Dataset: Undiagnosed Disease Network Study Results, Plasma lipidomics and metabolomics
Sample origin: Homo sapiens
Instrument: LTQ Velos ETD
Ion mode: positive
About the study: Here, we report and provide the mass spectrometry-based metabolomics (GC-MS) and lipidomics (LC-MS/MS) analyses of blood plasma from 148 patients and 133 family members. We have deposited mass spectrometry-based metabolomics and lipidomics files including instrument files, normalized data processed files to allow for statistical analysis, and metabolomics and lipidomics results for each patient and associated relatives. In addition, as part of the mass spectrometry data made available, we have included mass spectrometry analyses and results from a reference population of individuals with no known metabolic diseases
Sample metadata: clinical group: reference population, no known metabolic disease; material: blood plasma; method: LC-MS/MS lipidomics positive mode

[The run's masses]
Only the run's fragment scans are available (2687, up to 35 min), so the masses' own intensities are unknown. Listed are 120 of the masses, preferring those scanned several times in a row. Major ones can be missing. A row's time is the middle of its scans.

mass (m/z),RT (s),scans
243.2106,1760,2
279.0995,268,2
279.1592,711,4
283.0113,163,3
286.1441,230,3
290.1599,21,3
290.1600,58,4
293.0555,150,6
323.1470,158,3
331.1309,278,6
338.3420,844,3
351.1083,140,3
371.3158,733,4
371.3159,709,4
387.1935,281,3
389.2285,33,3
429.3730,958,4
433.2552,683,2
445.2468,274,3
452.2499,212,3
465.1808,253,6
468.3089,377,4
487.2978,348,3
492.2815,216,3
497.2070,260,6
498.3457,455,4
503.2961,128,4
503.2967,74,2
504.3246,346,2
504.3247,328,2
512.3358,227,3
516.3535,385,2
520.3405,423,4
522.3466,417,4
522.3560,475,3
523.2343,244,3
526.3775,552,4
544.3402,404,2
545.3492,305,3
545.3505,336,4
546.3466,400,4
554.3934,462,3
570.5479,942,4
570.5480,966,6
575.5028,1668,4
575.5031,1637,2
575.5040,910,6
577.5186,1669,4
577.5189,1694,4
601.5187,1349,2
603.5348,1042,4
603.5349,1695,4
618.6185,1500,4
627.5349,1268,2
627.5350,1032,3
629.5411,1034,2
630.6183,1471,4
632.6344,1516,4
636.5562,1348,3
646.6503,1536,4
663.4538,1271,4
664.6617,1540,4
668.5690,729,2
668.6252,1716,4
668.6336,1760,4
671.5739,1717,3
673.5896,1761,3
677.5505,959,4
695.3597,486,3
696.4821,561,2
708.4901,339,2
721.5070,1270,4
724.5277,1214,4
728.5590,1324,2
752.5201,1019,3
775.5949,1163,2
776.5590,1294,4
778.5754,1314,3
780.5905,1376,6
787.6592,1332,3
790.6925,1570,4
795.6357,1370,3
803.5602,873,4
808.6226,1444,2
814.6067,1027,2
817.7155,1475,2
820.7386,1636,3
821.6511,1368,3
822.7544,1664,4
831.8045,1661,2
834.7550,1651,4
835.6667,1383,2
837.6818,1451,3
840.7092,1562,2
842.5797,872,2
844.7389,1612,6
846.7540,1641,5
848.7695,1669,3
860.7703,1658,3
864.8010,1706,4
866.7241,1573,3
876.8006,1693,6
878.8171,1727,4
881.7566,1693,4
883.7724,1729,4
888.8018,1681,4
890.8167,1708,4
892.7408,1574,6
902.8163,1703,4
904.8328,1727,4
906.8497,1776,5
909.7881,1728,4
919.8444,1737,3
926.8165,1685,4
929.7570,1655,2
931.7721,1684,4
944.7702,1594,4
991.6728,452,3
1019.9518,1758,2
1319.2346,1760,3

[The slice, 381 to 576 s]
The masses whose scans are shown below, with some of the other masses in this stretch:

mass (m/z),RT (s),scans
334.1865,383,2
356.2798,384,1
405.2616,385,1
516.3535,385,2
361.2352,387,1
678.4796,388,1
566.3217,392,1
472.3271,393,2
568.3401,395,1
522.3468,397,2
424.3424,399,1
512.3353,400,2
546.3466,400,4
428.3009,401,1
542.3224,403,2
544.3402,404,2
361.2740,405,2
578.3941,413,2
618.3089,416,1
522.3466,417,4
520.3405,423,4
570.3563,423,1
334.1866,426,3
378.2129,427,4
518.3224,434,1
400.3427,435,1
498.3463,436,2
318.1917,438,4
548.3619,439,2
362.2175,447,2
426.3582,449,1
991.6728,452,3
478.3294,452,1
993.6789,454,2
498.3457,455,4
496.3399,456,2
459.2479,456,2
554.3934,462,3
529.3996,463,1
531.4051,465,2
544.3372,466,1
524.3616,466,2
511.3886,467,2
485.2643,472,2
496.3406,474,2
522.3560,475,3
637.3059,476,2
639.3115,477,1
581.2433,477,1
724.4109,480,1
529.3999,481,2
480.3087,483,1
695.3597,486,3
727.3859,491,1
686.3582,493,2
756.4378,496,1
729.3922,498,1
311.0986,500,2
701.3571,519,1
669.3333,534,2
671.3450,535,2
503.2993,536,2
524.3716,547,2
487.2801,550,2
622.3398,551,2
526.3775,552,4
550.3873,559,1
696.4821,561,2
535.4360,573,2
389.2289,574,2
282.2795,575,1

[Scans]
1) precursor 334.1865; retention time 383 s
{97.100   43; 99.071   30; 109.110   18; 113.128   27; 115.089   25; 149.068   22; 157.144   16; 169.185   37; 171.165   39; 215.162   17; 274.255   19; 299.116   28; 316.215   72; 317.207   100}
Composition C15H28NO7+; not identified further. This scan alone may not settle the call. Some main peaks are unassigned, so the spectrum may be mixed.

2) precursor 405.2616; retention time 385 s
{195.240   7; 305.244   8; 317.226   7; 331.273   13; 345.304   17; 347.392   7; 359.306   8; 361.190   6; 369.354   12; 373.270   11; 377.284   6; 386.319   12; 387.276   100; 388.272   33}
Tentative composition C22H38NaO5+. This ion alone may not settle the call.

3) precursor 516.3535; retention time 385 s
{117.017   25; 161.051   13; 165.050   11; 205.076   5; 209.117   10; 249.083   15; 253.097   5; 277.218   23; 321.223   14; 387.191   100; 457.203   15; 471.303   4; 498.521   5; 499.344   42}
Composition C27H50NO8+; not identified further. This scan alone may not settle the call.

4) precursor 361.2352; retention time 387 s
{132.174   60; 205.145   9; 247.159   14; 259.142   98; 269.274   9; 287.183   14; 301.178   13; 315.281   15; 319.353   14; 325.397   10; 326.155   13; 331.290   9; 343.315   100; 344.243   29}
Tentative composition C20H34NaO4+. This ion alone may not settle the call.

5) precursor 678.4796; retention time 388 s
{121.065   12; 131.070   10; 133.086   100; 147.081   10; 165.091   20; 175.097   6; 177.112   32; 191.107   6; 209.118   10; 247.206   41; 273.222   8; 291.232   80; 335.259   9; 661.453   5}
Tentatively CCCCCCCCCc1ccc(OCCOCCOCCOCCOCCOCCOCCOCCOCCOCCO)cc1 or a related isomer (C35H64O11, [M+NH4]+). Class: Phenol ethers.
Assigned peaks: 121.065 C8H9O+ | 131.070 C6H11O3+ | 133.086 C6H13O3+ | 147.081 C10H11O+ | 165.091 C10H13O2+ | 175.097 C8H15O4+ | 177.112 C8H17O4+ | 191.107 C12H15O2+ | 209.118 C12H17O3+ | 247.206 C17H27O+ | 273.222 C19H29O+ | 291.232 C19H31O2+ | 335.259 C21H35O3+ | 661.453 C35H65O11+ (NH3 lost)
Candidates for C35H64O11 [M+NH4]+, with the chance of each: 0.34 CCCCCCCCCc1ccc(OCCOCCOCCOCCOCCOCCOCCOCCOCCOCCO)cc1 | 0.06 CC(C)CC(C)CC(C)c1ccc(OCCOCCOCCOCCOCCOCCOCCOCCOCCOCCO)cc1 | 0.06 CCC(C)CCC(CC)c1ccc(OCCOCCOCCOCCOCCOCCOCCOCCOCCOCCO)cc1 | 0.04 CCCCCCC(C)(C)c1ccc(OCCOCCOCCOCCOCCOCCOCCOCCOCCOCCO)cc1 | 0.03 CC(C)CCCCCCc1ccc(OCCOCCOCCOCCOCCOCCOCCOCCOCCOCCO)cc1 | 0.47 none of these

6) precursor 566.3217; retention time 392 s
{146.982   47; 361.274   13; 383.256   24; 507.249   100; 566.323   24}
Likely the lipid LPC 20:4 (C28H50NO7P, [M+Na]+).
Assigned peaks: 146.982 C2H5NaO4P+ | 361.274 C23H37O3+ | 507.249 C25H41NaO7P+ (C3H9N lost) | 566.323 C28H50NNaO7P+ (precursor)

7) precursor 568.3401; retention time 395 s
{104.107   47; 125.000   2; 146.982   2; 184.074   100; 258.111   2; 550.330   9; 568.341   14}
Likely the lipid LPC 22:6 (C30H50NO7P, [M+H]+).
Assigned peaks: 104.107 C5H14NO+ | 184.074 C5H15NO4P+ | 550.330 C30H49NO6P+ (H2O lost) | 568.341 C30H51NO7P+ (precursor)

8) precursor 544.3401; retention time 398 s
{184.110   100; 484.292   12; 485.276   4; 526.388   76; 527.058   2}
Tentative composition C28H51NO7P+.
Assigned peaks: 184.110 C6H19NO3P+

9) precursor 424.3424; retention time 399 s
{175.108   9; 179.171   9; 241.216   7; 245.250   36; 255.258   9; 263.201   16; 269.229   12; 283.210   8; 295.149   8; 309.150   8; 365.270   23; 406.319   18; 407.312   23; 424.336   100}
Neutral losses: C3H9N to 365.270.

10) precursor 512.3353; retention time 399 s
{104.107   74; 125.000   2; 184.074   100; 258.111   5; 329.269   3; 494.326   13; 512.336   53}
A weak lead: LPC 16:0;O, C24H50NO8P, [M+H]+.
Assigned peaks: 104.107 C5H14NO+ | 184.074 C5H15NO4P+ | 258.111 C8H21NO6P+ | 494.326 C24H49NO7P+ (H2O lost) | 512.336 C24H51NO8P+ (precursor)

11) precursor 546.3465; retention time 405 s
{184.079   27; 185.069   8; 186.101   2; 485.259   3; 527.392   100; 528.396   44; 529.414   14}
Tentative composition C28H51NO7P+. The selected precursor is its M+2 isotope peak.

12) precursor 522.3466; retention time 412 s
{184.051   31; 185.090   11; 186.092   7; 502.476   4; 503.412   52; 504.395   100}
Composition C26H51NO7P+; not identified further. The selected precursor is its M+2 isotope peak.

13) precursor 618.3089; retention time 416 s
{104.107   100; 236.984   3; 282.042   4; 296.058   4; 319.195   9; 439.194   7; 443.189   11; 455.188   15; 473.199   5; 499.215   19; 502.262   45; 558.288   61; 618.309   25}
Neutral losses: C2H4O2 to 558.288. By mass alone: 104.107 C5H14NO+. Possible markers: 104.107 (choline).

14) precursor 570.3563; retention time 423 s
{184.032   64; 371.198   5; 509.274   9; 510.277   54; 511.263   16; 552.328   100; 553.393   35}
Composition C30H53NO7P+; not identified further. This scan alone may not settle the call. Some main peaks are unassigned, so the spectrum may be mixed.

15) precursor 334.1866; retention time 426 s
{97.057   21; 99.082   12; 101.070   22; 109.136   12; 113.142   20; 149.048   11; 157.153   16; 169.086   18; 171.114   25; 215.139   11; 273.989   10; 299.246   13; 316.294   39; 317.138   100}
Composition C15H28NO7+; not identified further. This scan alone may not settle the call. Some main peaks are unassigned, so the spectrum may be mixed.

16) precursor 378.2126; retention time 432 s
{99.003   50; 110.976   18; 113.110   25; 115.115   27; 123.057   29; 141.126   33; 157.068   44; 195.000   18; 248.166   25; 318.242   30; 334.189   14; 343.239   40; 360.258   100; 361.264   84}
Tentative composition C17H32NO8+. This scan alone may not settle the call. Some main peaks are unassigned, so the spectrum may be mixed.

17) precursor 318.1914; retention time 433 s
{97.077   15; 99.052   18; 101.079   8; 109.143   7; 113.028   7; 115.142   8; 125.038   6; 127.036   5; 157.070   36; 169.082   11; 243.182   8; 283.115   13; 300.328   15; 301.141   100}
Composition C15H28NO6+; not identified further. This scan alone may not settle the call. Some main peaks are unassigned, so the spectrum may be mixed.

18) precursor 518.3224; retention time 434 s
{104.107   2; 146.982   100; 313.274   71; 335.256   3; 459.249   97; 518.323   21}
A weak lead: LPC 16:0, C24H50NO7P, [M+Na]+.
Assigned peaks: 146.982 C2H5NaO4P+ | 313.274 C19H37O3+ | 459.249 C21H41NaO7P+ (C3H9N lost) | 518.323 C24H50NNaO7P+ (precursor)

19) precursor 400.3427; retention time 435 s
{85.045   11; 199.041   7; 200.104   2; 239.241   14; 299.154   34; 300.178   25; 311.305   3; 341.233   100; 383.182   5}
Tentative composition C23H46NO4+. Some main peaks are unassigned, so the spectrum may be mixed.

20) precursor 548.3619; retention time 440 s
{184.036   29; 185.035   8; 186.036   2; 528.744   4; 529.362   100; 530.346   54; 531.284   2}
Composition C28H53NO7P+; not identified further. The selected precursor is its M+2 isotope peak.

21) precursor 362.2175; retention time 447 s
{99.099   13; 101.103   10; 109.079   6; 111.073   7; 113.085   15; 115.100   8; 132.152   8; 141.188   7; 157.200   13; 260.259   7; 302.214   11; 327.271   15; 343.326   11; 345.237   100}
Composition C17H32NO7+; not identified further. This scan alone may not settle the call. Some main peaks are unassigned, so the spectrum may be mixed.

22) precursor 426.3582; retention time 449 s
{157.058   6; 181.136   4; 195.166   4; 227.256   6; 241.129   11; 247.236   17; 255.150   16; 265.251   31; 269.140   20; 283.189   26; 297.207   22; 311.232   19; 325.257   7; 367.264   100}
Tentative composition C25H48NO4+. This scan alone may not settle the call.

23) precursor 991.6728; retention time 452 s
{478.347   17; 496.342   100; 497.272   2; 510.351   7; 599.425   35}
Tentative composition C48H101N2O14P2+.
Assigned peaks: 478.347 C35H44N+

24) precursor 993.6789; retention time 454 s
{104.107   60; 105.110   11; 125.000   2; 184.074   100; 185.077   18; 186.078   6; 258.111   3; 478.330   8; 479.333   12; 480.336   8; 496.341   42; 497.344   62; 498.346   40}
Tentative composition C48H101N2O14P2+. The selected precursor is its M+2 isotope peak.

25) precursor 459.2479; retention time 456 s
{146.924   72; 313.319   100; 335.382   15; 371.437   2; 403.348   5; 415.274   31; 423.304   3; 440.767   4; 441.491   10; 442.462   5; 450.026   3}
Tentative composition C21H41NaO7P+. This scan alone may not settle the call.

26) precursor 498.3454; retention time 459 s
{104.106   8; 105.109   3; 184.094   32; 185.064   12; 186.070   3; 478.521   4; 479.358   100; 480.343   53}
Tentative composition C27H48NO7+. This scan alone may not settle the call. Some main peaks are unassigned, so the spectrum may be mixed.

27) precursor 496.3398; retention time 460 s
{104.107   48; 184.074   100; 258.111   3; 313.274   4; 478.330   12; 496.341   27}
[M+H]+ of LPC 16:0, C24H50NO7P (rule-based lipid annotation).
Assigned peaks: 104.107 C5H14NO+ | 184.074 C5H15NO4P+ | 478.330 C24H49NO6P+ (H2O lost) | 496.341 C24H51NO7P+ (precursor)

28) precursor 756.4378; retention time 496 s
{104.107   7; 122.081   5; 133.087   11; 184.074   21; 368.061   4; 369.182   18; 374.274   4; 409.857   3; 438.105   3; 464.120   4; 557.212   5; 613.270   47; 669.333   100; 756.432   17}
By mass alone: 133.087 C6H13O3+, 122.081 C4H12NO3+, 104.107 C5H14NO+. Formula candidates: C36H70NO11S2+ 0.09.

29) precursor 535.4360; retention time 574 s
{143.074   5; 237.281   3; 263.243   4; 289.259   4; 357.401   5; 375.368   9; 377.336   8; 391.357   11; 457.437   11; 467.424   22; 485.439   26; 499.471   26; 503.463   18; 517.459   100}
Tentative composition C33H59O5+. This scan alone may not settle the call. Some main peaks are unassigned, so the spectrum may be mixed.

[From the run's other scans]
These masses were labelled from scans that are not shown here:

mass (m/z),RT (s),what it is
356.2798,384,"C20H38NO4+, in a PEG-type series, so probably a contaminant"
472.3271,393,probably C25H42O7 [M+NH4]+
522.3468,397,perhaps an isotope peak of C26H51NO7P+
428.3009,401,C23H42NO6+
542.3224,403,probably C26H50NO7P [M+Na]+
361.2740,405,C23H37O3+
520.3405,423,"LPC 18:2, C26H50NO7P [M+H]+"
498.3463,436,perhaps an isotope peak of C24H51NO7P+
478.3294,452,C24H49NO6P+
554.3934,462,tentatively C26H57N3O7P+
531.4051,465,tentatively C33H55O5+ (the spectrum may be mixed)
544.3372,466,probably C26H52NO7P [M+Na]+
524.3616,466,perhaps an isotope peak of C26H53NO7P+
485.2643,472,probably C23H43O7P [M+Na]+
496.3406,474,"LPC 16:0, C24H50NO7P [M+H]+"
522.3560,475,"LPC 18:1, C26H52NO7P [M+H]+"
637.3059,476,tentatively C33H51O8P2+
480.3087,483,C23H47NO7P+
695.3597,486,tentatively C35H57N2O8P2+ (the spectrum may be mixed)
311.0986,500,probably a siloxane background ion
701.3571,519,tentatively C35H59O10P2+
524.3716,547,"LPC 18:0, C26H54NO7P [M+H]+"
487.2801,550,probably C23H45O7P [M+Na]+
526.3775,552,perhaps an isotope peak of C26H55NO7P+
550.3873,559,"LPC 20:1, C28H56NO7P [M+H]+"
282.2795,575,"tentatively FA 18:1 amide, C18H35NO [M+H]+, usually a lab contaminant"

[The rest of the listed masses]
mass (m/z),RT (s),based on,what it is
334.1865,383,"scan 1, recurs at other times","probably C15H28NO7+ (the spectrum may be mixed) (perhaps background, or a peak's tail)"
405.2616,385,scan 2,tentatively C22H38NaO5+
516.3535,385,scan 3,probably C27H50NO8+
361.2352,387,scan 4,tentatively C20H34NaO4+
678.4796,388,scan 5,"tentatively CCCCCCCCCc1ccc(OCCOCCOCCOCCOCCOCCOCCOCCOCCOCCO)cc1 or an isomer, C35H64O11 [M+NH4]+, usually a lab contaminant"
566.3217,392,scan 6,"likely LPC 20:4, C28H50NO7P [M+Na]+"
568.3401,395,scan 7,"likely LPC 22:6, C30H50NO7P [M+H]+"
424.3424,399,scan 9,unknown
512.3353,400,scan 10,"tentatively LPC 16:0;O, C24H50NO8P [M+H]+"
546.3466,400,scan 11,perhaps an isotope peak of C28H51NO7P+
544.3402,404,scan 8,tentatively C28H51NO7P+
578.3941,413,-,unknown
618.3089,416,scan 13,unknown
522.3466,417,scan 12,perhaps an isotope peak of C26H51NO7P+
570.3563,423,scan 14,probably C30H53NO7P+ (the spectrum may be mixed)
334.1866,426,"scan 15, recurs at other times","probably C15H28NO7+ (the spectrum may be mixed) (perhaps background, or a peak's tail)"
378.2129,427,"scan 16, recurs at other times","tentatively C17H32NO8+ (the spectrum may be mixed) (perhaps background, or a peak's tail)"
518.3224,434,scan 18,"tentatively LPC 16:0, C24H50NO7P [M+Na]+"
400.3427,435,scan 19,tentatively C23H46NO4+ (the spectrum may be mixed)
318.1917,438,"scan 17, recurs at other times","probably C15H28NO6+ (the spectrum may be mixed) (perhaps background, or a peak's tail)"
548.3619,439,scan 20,perhaps an isotope peak of C28H53NO7P+
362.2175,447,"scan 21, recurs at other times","probably C17H32NO7+ (the spectrum may be mixed) (perhaps background, or a peak's tail)"
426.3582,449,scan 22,tentatively C25H48NO4+
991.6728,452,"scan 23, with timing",probably [2M+H]+ of the molecule that gives 496.3399 (LPC 16:0)
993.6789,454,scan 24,perhaps an isotope peak of C48H101N2O14P2+
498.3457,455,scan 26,tentatively C27H48NO7+ (the spectrum may be mixed)
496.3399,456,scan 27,"LPC 16:0, C24H50NO7P [M+H]+"
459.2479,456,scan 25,tentatively C21H41NaO7P+
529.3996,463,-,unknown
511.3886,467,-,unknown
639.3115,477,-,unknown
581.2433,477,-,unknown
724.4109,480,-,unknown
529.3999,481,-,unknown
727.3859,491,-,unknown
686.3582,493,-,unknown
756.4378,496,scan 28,unknown
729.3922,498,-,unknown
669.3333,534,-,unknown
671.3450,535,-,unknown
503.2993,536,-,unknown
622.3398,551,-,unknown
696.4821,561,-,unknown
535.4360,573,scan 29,tentatively C33H59O5+ (the spectrum may be mixed)
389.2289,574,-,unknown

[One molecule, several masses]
- At 456 s, 2 masses probably come from one molecule, LPC 16:0 (C24H50NO7P): 496.3399 [M+H]+ and 991.6728 [2M+H]+.